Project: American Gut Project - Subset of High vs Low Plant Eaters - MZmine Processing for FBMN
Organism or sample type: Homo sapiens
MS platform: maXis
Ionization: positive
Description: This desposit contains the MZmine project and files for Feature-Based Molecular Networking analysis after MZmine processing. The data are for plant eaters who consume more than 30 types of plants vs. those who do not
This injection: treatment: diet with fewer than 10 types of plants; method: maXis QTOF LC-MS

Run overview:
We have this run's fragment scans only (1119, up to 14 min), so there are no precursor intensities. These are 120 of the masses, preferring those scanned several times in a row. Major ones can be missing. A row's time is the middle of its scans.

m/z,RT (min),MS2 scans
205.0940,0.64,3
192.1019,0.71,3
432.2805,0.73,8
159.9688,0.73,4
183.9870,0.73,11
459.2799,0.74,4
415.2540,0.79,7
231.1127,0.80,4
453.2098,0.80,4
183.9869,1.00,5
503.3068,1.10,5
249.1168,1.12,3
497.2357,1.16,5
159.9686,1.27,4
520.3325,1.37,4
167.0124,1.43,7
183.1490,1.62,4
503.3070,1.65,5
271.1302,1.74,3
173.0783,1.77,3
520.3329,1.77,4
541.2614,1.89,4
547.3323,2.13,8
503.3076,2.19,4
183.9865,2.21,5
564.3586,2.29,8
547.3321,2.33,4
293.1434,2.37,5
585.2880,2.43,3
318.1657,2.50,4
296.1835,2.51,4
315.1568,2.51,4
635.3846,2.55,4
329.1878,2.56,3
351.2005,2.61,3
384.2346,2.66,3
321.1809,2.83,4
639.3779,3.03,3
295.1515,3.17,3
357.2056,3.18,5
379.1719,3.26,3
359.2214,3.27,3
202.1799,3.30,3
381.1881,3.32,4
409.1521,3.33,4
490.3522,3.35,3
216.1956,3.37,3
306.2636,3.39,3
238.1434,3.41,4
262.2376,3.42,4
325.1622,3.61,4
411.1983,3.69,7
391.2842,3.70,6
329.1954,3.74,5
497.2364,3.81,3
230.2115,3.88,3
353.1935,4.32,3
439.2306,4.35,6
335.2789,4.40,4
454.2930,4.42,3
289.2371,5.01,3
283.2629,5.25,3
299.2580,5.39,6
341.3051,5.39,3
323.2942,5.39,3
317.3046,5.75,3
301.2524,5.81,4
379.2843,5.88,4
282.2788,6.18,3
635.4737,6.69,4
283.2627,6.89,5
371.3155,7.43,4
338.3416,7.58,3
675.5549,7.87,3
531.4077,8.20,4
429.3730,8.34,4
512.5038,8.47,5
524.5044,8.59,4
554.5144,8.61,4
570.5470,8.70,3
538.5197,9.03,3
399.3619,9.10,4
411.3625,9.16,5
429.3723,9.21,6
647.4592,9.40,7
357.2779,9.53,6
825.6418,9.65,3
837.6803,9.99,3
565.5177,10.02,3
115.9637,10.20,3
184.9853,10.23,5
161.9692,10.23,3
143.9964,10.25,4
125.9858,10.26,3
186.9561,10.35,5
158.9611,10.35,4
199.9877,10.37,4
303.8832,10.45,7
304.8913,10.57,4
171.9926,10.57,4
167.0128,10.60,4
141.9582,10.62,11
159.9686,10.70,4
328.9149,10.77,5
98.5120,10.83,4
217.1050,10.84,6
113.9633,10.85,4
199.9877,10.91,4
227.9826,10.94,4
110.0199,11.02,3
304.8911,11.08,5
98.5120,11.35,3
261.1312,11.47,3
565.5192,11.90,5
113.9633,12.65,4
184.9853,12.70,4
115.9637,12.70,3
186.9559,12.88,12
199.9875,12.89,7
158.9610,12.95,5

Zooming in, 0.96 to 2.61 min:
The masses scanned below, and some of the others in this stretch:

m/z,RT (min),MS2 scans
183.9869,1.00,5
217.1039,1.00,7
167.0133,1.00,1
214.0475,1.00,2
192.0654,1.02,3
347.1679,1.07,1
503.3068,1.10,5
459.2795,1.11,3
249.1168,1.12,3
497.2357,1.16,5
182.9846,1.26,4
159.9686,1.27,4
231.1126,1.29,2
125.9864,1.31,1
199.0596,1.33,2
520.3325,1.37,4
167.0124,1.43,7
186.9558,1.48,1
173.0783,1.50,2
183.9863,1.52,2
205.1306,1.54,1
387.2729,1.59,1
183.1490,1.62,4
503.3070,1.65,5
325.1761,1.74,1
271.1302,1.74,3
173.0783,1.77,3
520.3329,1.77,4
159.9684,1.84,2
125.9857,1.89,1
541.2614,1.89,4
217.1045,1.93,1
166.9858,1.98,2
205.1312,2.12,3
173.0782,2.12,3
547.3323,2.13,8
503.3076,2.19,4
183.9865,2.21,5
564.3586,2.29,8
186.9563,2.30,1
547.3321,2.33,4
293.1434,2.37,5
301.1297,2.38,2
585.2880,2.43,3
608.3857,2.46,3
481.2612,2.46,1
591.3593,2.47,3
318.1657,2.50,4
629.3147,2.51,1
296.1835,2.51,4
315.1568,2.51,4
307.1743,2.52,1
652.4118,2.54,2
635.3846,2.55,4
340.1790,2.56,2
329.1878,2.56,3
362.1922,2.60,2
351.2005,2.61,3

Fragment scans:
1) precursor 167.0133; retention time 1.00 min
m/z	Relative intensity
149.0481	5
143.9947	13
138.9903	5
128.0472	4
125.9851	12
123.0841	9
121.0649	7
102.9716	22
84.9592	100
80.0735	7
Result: Reads as inorganic or metal-containing ion. Confidence 0.80.

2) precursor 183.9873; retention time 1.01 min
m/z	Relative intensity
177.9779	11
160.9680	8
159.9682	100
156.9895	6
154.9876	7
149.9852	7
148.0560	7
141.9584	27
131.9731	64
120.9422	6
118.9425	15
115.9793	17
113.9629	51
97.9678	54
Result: Reads as inorganic or metal-containing ion. Confidence 0.80.

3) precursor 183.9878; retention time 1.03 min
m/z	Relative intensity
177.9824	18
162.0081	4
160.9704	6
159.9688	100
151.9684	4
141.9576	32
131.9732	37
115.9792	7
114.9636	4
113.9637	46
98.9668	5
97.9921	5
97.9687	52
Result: Reads as inorganic or metal-containing ion. Confidence 0.80.

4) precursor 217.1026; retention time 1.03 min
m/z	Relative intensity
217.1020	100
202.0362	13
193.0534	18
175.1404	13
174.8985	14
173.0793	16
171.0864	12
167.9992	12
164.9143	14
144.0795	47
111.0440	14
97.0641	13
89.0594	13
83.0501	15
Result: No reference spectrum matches. No formula scored well. By mass alone: 171.0864 C6H11N4O2+, 89.0594 C4H9O2+. Commonly read as 89.0594 (polyethylene glycol unit), though other structures fit.

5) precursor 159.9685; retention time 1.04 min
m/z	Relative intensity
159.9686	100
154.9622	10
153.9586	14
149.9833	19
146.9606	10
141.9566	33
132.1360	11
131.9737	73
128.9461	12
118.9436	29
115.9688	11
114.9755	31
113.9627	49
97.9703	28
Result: Reads as inorganic or metal-containing ion. Confidence 0.80.

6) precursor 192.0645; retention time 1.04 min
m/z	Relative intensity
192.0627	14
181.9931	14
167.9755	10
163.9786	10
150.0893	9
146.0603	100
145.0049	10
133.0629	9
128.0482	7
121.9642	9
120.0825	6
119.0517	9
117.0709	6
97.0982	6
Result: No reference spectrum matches. Candidate ion formulas, none certain: C10H10NO3+, score 0.36.

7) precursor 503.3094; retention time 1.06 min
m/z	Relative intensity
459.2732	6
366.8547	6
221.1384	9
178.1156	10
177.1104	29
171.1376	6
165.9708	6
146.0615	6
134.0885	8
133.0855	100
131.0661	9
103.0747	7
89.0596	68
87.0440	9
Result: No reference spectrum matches. No formula scored well. By mass alone: 89.0596 C4H9O2+, 87.0440 C4H7O2+. Commonly read as 89.0596 (polyethylene glycol unit), though other structures fit.

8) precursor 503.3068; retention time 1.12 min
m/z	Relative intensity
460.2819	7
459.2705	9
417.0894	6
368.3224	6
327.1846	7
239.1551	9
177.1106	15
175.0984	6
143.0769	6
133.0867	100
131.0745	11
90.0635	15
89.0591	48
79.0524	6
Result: Ion formula C22H47O12+; adduct and structure open.

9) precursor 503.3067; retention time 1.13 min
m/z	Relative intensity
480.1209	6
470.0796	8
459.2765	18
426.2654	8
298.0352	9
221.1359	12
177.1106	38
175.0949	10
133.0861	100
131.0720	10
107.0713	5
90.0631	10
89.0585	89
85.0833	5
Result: Likely undecaethylene glycol, OCCOCCOCCOCCOCCOCCOCCOCCOCCOCCOCCO (C22H46O12, [M+H]+). Confidence 0.77. Class: Organooxygen compounds. This scan alone may not settle the call.
Fragment ions: m/z 89.0585 C4H9O2+ from *CCOCCO; m/z 133.0861 C6H13O3+ from *CCOCCOCCO; m/z 459.2765 C20H43O11+ (C2H4O lost)
Candidates for C22H46O12 [M+H]+, with the chance of each: undecaethylene glycol, OCCOCCOCCOCCOCCOCCOCCOCCOCCOCCOCCO, p=0.77; none of these, p=0.23

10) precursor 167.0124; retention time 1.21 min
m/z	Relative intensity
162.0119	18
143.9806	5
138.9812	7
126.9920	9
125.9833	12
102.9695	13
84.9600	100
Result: Reads as inorganic or metal-containing ion. Confidence 0.80.

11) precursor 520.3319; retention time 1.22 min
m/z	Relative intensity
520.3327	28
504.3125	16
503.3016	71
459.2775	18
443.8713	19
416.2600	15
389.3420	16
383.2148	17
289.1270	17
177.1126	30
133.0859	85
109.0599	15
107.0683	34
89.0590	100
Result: Likely undecaethylene glycol, OCCOCCOCCOCCOCCOCCOCCOCCOCCOCCOCCO (C22H46O12, [M+NH4]+).

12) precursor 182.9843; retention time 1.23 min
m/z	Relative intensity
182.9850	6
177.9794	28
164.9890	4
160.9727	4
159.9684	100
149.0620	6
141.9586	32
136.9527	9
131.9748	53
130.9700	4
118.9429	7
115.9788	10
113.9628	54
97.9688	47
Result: Reads as inorganic or metal-containing ion. Confidence 0.80.

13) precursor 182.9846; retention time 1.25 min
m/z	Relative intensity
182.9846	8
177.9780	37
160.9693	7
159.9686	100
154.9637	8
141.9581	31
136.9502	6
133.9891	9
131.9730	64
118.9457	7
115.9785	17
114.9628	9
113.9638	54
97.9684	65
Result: Reads as inorganic or metal-containing ion. Confidence 0.80.

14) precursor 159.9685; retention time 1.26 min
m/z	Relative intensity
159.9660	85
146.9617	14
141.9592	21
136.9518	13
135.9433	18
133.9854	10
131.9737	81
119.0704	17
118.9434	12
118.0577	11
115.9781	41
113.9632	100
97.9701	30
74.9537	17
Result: Reads as inorganic or metal-containing ion. Confidence 0.80.

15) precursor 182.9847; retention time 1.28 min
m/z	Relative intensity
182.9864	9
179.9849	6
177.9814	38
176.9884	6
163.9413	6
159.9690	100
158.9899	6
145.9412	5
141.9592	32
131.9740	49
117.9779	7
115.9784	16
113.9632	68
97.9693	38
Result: Reads as inorganic or metal-containing ion. Confidence 0.80.

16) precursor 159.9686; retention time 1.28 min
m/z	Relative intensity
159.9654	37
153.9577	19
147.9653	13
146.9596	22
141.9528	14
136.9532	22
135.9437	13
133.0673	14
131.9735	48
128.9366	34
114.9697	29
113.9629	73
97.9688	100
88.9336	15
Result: Reads as inorganic or metal-containing ion. Confidence 0.65.

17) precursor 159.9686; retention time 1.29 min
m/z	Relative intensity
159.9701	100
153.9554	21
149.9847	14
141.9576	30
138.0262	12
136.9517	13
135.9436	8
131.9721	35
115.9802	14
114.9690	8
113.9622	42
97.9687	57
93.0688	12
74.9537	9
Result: Reads as inorganic or metal-containing ion. Confidence 0.80.

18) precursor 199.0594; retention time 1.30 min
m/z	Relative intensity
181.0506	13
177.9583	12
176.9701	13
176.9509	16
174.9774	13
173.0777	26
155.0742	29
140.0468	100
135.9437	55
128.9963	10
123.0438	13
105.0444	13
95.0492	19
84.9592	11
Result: Tentatively Syringic acid, COc1cc(C(=O)O)cc(OC)c1O or a related isomer (C9H10O5, [M+H]+). Some main peaks are unassigned, so the spectrum may be mixed.

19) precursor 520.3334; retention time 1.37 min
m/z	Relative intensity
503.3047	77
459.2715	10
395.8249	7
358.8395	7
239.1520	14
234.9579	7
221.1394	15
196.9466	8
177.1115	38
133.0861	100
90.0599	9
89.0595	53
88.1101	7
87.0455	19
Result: Likely undecaethylene glycol, OCCOCCOCCOCCOCCOCCOCCOCCOCCOCCOCCO (C22H46O12, [M+NH4]+). Confidence 0.88. Class: Organooxygen compounds.
Fragment ions: m/z 89.0595 C4H9O2+ from *CCOCCO; m/z 133.0861 C6H13O3+ from *CCOCCOCCO; m/z 177.1115 C8H17O4+ from *CCOCCOCCOCCO; m/z 221.1394 C13H19NO2+•; m/z 239.1520 C13H21NO3+•; m/z 503.3047 C22H47O12+ (NH3 lost)
Candidates for C22H46O12 [M+NH4]+, with the chance of each: undecaethylene glycol, OCCOCCOCCOCCOCCOCCOCCOCCOCCOCCOCCO, p=0.88; none of these, p=0.12

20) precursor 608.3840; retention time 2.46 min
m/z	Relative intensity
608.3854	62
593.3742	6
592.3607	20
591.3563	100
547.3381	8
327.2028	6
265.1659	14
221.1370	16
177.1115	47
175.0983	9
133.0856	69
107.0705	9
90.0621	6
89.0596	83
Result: Likely HO-PEG13-OH, OCCOCCOCCOCCOCCOCCOCCOCCOCCOCCOCCOCCOCCO (C26H54O14, [M+NH4]+). Confidence 0.86. Class: Organooxygen compounds.
Fragment ions: m/z 89.0596 C4H9O2+ from *CCOCCO; m/z 107.0705 C4H11O3+ from *OCCOCCO; m/z 133.0856 C6H13O3+ from *CCOCCOCCO; m/z 177.1115 C8H17O4+ from *CCOCCOCCOCCO; m/z 221.1370 C10H21O5+ from *CCOCCOCCOCCOCCO; m/z 265.1659 C15H23NO3+•; m/z 591.3563 C26H55O14+ (NH3 lost); m/z 608.3854 C26H58NO14+ (precursor)
Candidates for C26H54O14 [M+NH4]+, with the chance of each: HO-PEG13-OH, OCCOCCOCCOCCOCCOCCOCCOCCOCCOCCOCCOCCOCCO, p=0.86; none of these, p=0.14

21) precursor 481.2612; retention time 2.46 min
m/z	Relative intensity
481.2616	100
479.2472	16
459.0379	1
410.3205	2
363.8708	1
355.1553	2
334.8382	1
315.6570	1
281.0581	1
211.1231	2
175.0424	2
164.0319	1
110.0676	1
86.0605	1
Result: Ion formula C20H42NaO11+; adduct and structure open. This ion alone may not settle the call.

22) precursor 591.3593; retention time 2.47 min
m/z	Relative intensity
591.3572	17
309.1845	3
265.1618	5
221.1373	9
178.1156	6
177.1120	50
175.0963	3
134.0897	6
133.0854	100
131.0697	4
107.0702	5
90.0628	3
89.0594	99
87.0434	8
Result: Elutes with scan 20, and the two masses fit one molecule, C26H54O14, as [M+NH4]+ there and [M+H]+ here. [M+H]+, C26H54O14, OCCOCCOCCOCCOCCOCCOCCOCCOCCOCCOCCOCCOCCO, HO-PEG13-OH [level 2] Stereochemistry is not determined.
Fragment ions: m/z 87.0434 C4H7O2+; m/z 89.0594 C4H9O2+ from *CCOCCO; m/z 131.0697 C6H11O3+; m/z 133.0854 C6H13O3+ from *CCOCCOCCO; m/z 175.0963 C8H15O4+; m/z 177.1120 C8H17O4+ from *CCOCCOCCOCCO; m/z 221.1373 C10H21O5+ from *CCOCCOCCOCCOCCO; m/z 591.3572 C26H55O14+ (precursor)

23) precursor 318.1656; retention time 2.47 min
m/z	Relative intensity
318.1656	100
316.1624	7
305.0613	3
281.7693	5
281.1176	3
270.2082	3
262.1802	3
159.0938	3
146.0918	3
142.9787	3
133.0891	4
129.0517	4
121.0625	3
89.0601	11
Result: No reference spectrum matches. No formula scored well. By mass alone: 146.0918 C5H12N3O2+, 89.0601 C4H9O2+. Commonly read as 89.0601 (polyethylene glycol unit), though other structures fit.

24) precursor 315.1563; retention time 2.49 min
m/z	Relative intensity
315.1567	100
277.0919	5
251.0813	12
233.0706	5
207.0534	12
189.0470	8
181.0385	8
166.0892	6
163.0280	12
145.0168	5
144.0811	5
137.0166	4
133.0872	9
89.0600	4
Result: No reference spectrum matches. No formula scored well. By mass alone: 89.0600 C4H9O2+. Commonly read as 89.0600 (polyethylene glycol unit), though other structures fit.

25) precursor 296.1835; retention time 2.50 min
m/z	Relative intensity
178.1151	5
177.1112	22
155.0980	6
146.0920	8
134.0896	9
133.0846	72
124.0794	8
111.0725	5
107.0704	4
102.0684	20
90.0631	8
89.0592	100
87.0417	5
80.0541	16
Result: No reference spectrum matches. No formula scored well. By mass alone: 146.0920 C5H12N3O2+, 89.0592 C4H9O2+. Commonly read as 89.0592 (polyethylene glycol unit), though other structures fit.

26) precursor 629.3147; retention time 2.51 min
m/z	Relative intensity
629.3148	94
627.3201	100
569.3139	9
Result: Elutes with scan 20, and together they fit one molecule, C26H54O14, as [M+NH4]+ there and [M+K]+ here. The ion is then C26H54KO14+.

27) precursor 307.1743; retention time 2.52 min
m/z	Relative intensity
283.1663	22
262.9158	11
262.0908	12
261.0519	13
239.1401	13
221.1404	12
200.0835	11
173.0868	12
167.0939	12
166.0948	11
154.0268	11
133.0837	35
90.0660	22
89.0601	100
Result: Tentative composition C14H27O7+. This scan alone may not settle the call. Some main peaks are unassigned, so the spectrum may be mixed.

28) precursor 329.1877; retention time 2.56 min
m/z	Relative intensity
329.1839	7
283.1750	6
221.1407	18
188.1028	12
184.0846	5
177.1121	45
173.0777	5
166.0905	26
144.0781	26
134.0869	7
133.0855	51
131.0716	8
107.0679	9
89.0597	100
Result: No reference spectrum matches. Candidate ion formulas, none certain: C17H30O4P+, score 0.11. By mass alone: 89.0597 C4H9O2+. Commonly read as 89.0597 (polyethylene glycol unit), though other structures fit.

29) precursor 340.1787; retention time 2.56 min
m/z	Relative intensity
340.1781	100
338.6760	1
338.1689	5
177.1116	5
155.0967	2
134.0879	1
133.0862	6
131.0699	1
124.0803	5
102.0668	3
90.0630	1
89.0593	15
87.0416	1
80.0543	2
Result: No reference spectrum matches. No formula scored well. By mass alone: 133.0862 C6H13O3+, 89.0593 C4H9O2+. Commonly read as 133.0862 (polyethylene glycol unit), 89.0593 (polyethylene glycol unit), though other structures fit.

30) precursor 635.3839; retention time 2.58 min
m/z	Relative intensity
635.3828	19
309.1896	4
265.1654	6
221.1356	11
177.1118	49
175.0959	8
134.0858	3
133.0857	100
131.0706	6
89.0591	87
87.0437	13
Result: Likely HO-PEG14-OH, OCCOCCOCCOCCOCCOCCOCCOCCOCCOCCOCCOCCOCCOCCO (C28H58O15, [M+H]+). Confidence 0.80. Class: Organooxygen compounds.
Fragment ions: m/z 87.0437 C4H7O2+; m/z 89.0591 C4H9O2+ from *CCOCCO; m/z 131.0706 C6H11O3+; m/z 133.0857 C6H13O3+ from *CCOCCOCCO; m/z 175.0959 C8H15O4+; m/z 177.1118 C8H17O4+ from *CCOCCOCCOCCO; m/z 265.1654 C12H25O6+ from *CCOCCOCCOCCOCCOCCO; m/z 309.1896 C14H29O7+ from *CCOCCOCCOCCOCCOCCOCCO; m/z 635.3828 C28H59O15+ (precursor)
Candidates for C28H58O15 [M+H]+, with the chance of each: HO-PEG14-OH, OCCOCCOCCOCCOCCOCCOCCOCCOCCOCCOCCOCCOCCOCCO, p=0.80; none of these, p=0.20

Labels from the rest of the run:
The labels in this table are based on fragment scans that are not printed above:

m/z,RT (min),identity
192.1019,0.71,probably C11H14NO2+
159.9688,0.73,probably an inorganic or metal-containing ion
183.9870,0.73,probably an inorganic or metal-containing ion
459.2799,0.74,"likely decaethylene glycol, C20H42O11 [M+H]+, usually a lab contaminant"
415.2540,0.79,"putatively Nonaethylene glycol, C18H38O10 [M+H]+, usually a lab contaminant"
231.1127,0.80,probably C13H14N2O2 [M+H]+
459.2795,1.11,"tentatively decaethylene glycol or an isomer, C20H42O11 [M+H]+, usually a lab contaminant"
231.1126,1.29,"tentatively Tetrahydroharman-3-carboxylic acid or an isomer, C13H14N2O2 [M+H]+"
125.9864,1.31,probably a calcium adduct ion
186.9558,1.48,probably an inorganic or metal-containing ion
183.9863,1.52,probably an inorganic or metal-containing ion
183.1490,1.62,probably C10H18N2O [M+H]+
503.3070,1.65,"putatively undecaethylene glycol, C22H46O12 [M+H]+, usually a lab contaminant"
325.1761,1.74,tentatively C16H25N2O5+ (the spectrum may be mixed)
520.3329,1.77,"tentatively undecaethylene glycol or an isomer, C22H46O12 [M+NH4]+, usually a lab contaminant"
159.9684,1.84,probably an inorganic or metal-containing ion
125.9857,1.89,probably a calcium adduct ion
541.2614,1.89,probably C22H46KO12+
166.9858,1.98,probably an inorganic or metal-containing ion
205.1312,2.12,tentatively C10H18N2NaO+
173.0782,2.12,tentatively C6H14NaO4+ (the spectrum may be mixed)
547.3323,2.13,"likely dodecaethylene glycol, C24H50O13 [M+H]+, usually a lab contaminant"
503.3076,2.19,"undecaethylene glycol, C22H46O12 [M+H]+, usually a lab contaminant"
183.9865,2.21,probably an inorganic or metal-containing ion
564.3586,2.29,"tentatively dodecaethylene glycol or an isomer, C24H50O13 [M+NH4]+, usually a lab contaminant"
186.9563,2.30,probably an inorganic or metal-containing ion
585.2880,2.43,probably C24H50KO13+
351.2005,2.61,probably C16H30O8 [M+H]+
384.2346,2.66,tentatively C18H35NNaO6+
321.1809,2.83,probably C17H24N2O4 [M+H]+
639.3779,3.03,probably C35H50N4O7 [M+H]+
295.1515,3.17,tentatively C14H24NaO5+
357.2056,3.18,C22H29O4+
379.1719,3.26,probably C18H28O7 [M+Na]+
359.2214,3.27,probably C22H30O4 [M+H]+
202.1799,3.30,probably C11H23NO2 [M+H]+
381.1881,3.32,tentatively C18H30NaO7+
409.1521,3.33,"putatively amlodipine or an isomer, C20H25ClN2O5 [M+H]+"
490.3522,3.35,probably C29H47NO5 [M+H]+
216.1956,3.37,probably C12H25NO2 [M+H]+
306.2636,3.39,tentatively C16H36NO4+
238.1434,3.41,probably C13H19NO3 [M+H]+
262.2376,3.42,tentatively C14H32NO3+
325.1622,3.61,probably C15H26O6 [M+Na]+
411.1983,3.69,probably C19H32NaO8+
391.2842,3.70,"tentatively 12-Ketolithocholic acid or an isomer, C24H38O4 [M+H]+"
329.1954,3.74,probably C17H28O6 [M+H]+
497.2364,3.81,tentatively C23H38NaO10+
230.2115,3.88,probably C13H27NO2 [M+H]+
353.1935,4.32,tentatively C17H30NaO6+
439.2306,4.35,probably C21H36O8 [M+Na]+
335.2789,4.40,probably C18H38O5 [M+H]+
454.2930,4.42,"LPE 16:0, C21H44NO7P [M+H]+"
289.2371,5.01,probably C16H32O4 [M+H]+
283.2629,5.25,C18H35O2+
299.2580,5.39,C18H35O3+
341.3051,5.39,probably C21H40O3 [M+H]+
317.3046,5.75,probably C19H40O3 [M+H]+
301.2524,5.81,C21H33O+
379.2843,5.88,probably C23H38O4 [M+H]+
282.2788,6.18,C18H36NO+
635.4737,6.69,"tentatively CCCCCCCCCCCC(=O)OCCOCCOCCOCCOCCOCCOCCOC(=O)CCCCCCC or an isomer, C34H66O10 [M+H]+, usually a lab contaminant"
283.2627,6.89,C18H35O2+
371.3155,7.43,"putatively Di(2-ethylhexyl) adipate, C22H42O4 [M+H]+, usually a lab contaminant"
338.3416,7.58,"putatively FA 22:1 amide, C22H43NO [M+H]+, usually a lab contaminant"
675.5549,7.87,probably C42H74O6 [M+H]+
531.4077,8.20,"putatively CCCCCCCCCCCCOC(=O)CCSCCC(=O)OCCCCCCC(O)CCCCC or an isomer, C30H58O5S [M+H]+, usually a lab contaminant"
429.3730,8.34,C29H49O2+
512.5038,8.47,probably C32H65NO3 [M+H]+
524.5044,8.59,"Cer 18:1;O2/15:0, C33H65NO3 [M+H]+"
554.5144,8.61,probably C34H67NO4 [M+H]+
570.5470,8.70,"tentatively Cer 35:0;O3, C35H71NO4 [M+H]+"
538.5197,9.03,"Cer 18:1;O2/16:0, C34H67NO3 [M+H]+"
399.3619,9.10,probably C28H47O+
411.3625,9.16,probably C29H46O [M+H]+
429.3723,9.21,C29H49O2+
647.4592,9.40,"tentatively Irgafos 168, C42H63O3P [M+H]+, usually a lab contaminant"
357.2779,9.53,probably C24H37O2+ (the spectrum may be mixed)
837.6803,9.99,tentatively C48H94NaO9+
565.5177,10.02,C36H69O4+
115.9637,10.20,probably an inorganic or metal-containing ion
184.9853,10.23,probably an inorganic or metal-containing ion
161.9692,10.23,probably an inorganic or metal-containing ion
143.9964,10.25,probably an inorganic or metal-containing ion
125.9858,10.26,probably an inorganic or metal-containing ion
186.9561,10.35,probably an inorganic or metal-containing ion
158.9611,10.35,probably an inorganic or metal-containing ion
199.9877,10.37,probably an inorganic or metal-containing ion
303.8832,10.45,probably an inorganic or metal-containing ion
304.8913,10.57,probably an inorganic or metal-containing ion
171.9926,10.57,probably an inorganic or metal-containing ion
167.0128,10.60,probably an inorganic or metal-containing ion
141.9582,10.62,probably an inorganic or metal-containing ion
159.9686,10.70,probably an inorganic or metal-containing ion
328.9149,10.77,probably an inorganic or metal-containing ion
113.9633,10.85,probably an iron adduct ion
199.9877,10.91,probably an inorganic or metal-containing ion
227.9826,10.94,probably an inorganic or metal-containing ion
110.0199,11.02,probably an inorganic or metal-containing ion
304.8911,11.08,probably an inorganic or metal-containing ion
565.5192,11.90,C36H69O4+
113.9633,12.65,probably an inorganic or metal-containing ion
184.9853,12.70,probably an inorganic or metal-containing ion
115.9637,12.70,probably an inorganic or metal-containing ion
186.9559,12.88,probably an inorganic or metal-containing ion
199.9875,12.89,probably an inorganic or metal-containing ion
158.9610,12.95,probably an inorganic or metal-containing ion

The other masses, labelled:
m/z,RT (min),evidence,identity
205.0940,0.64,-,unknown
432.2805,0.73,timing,"probably [M+NH4]+ of the molecule that gives 415.2540 (putatively Nonaethylene glycol), usually a lab contaminant"
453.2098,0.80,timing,"probably [M+K]+ of the molecule that gives 415.2540 (putatively Nonaethylene glycol), usually a lab contaminant"
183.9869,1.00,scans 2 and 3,probably an inorganic or metal-containing ion
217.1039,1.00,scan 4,unknown
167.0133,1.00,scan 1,probably an inorganic or metal-containing ion
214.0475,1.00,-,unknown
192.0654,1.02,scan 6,unknown
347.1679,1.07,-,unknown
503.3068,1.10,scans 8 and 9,"likely undecaethylene glycol, C22H46O12 [M+H]+, usually a lab contaminant"
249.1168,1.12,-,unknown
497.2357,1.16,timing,"probably [M+K]+ of the molecule that gives 459.2795 (tentatively decaethylene glycol or an isomer), usually a lab contaminant"
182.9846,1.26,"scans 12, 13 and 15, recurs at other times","probably an inorganic or metal-containing ion (perhaps background, or a peak's tail)"
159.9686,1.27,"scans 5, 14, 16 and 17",probably an inorganic or metal-containing ion
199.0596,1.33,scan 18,"tentatively Syringic acid or an isomer, C9H10O5 [M+H]+ (the spectrum may be mixed)"
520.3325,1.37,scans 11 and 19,"likely undecaethylene glycol, C22H46O12 [M+NH4]+, usually a lab contaminant"
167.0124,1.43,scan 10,probably an inorganic or metal-containing ion
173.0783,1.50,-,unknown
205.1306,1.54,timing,probably [M+Na]+ of the molecule that gives 183.1490 (C10H18N2O)
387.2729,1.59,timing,probably [2M+Na]+ of the molecule that gives 183.1490 (C10H18N2O)
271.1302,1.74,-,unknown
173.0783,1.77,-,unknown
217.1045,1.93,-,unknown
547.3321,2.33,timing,"probably [M+H]+ of the molecule that gives 564.3586 (tentatively dodecaethylene glycol or an isomer), usually a lab contaminant"
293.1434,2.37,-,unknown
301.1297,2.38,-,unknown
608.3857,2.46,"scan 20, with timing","probably [M+NH4]+ of the molecule that gives 591.3593 (putatively HO-PEG13-OH), usually a lab contaminant"
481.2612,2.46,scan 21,probably C20H42NaO11+
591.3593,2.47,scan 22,"putatively HO-PEG13-OH, C26H54O14 [M+H]+, usually a lab contaminant"
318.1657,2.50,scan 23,unknown
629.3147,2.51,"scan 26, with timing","probably [M+K]+ of the molecule that gives 591.3593 (putatively HO-PEG13-OH), usually a lab contaminant"
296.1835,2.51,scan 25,unknown
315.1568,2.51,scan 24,unknown
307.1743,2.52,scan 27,tentatively C14H27O7+ (the spectrum may be mixed)
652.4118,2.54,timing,"probably [M+NH4]+ of the molecule that gives 635.3846 (likely HO-PEG14-OH), usually a lab contaminant"
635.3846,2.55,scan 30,"likely HO-PEG14-OH, C28H58O15 [M+H]+, usually a lab contaminant"
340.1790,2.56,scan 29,unknown
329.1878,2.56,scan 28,unknown
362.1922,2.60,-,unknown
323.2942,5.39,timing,probably [M+H-H2O]+ of the molecule that gives 341.3051 (C21H40O3)
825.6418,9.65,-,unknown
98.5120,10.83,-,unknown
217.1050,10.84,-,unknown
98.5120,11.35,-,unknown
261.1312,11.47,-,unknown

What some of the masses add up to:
- At 0.79 min, 3 masses probably come from one molecule, putatively Nonaethylene glycol (C18H38O10), usually a lab contaminant: 415.2540 [M+H]+, 432.2805 [M+NH4]+ and 453.2098 [M+K]+.
- At 1.11 min, 2 masses probably come from one molecule, tentatively decaethylene glycol or an isomer (C20H42O11), usually a lab contaminant: 459.2795 [M+H]+ and 497.2357 [M+K]+.
- At 1.62 min, 3 masses probably come from one molecule, C10H18N2O: 183.1490 [M+H]+, 205.1306 [M+Na]+ and 387.2729 [2M+Na]+.
- At 2.29 min, 2 masses probably come from one molecule, tentatively dodecaethylene glycol or an isomer (C24H50O13), usually a lab contaminant: 564.3586 [M+NH4]+ and 547.3321 [M+H]+.
- At 2.47 min, 3 masses probably come from one molecule, putatively HO-PEG13-OH (C26H54O14), usually a lab contaminant: 591.3593 [M+H]+, 608.3857 [M+NH4]+ and 629.3147 [M+K]+.
- At 2.55 min, 2 masses probably come from one molecule, likely HO-PEG14-OH (C28H58O15), usually a lab contaminant: 635.3846 [M+H]+ and 652.4118 [M+NH4]+.
- At 5.39 min, 2 masses probably come from one molecule, C21H40O3: 341.3051 [M+H]+ and 323.2942 [M+H-H2O]+.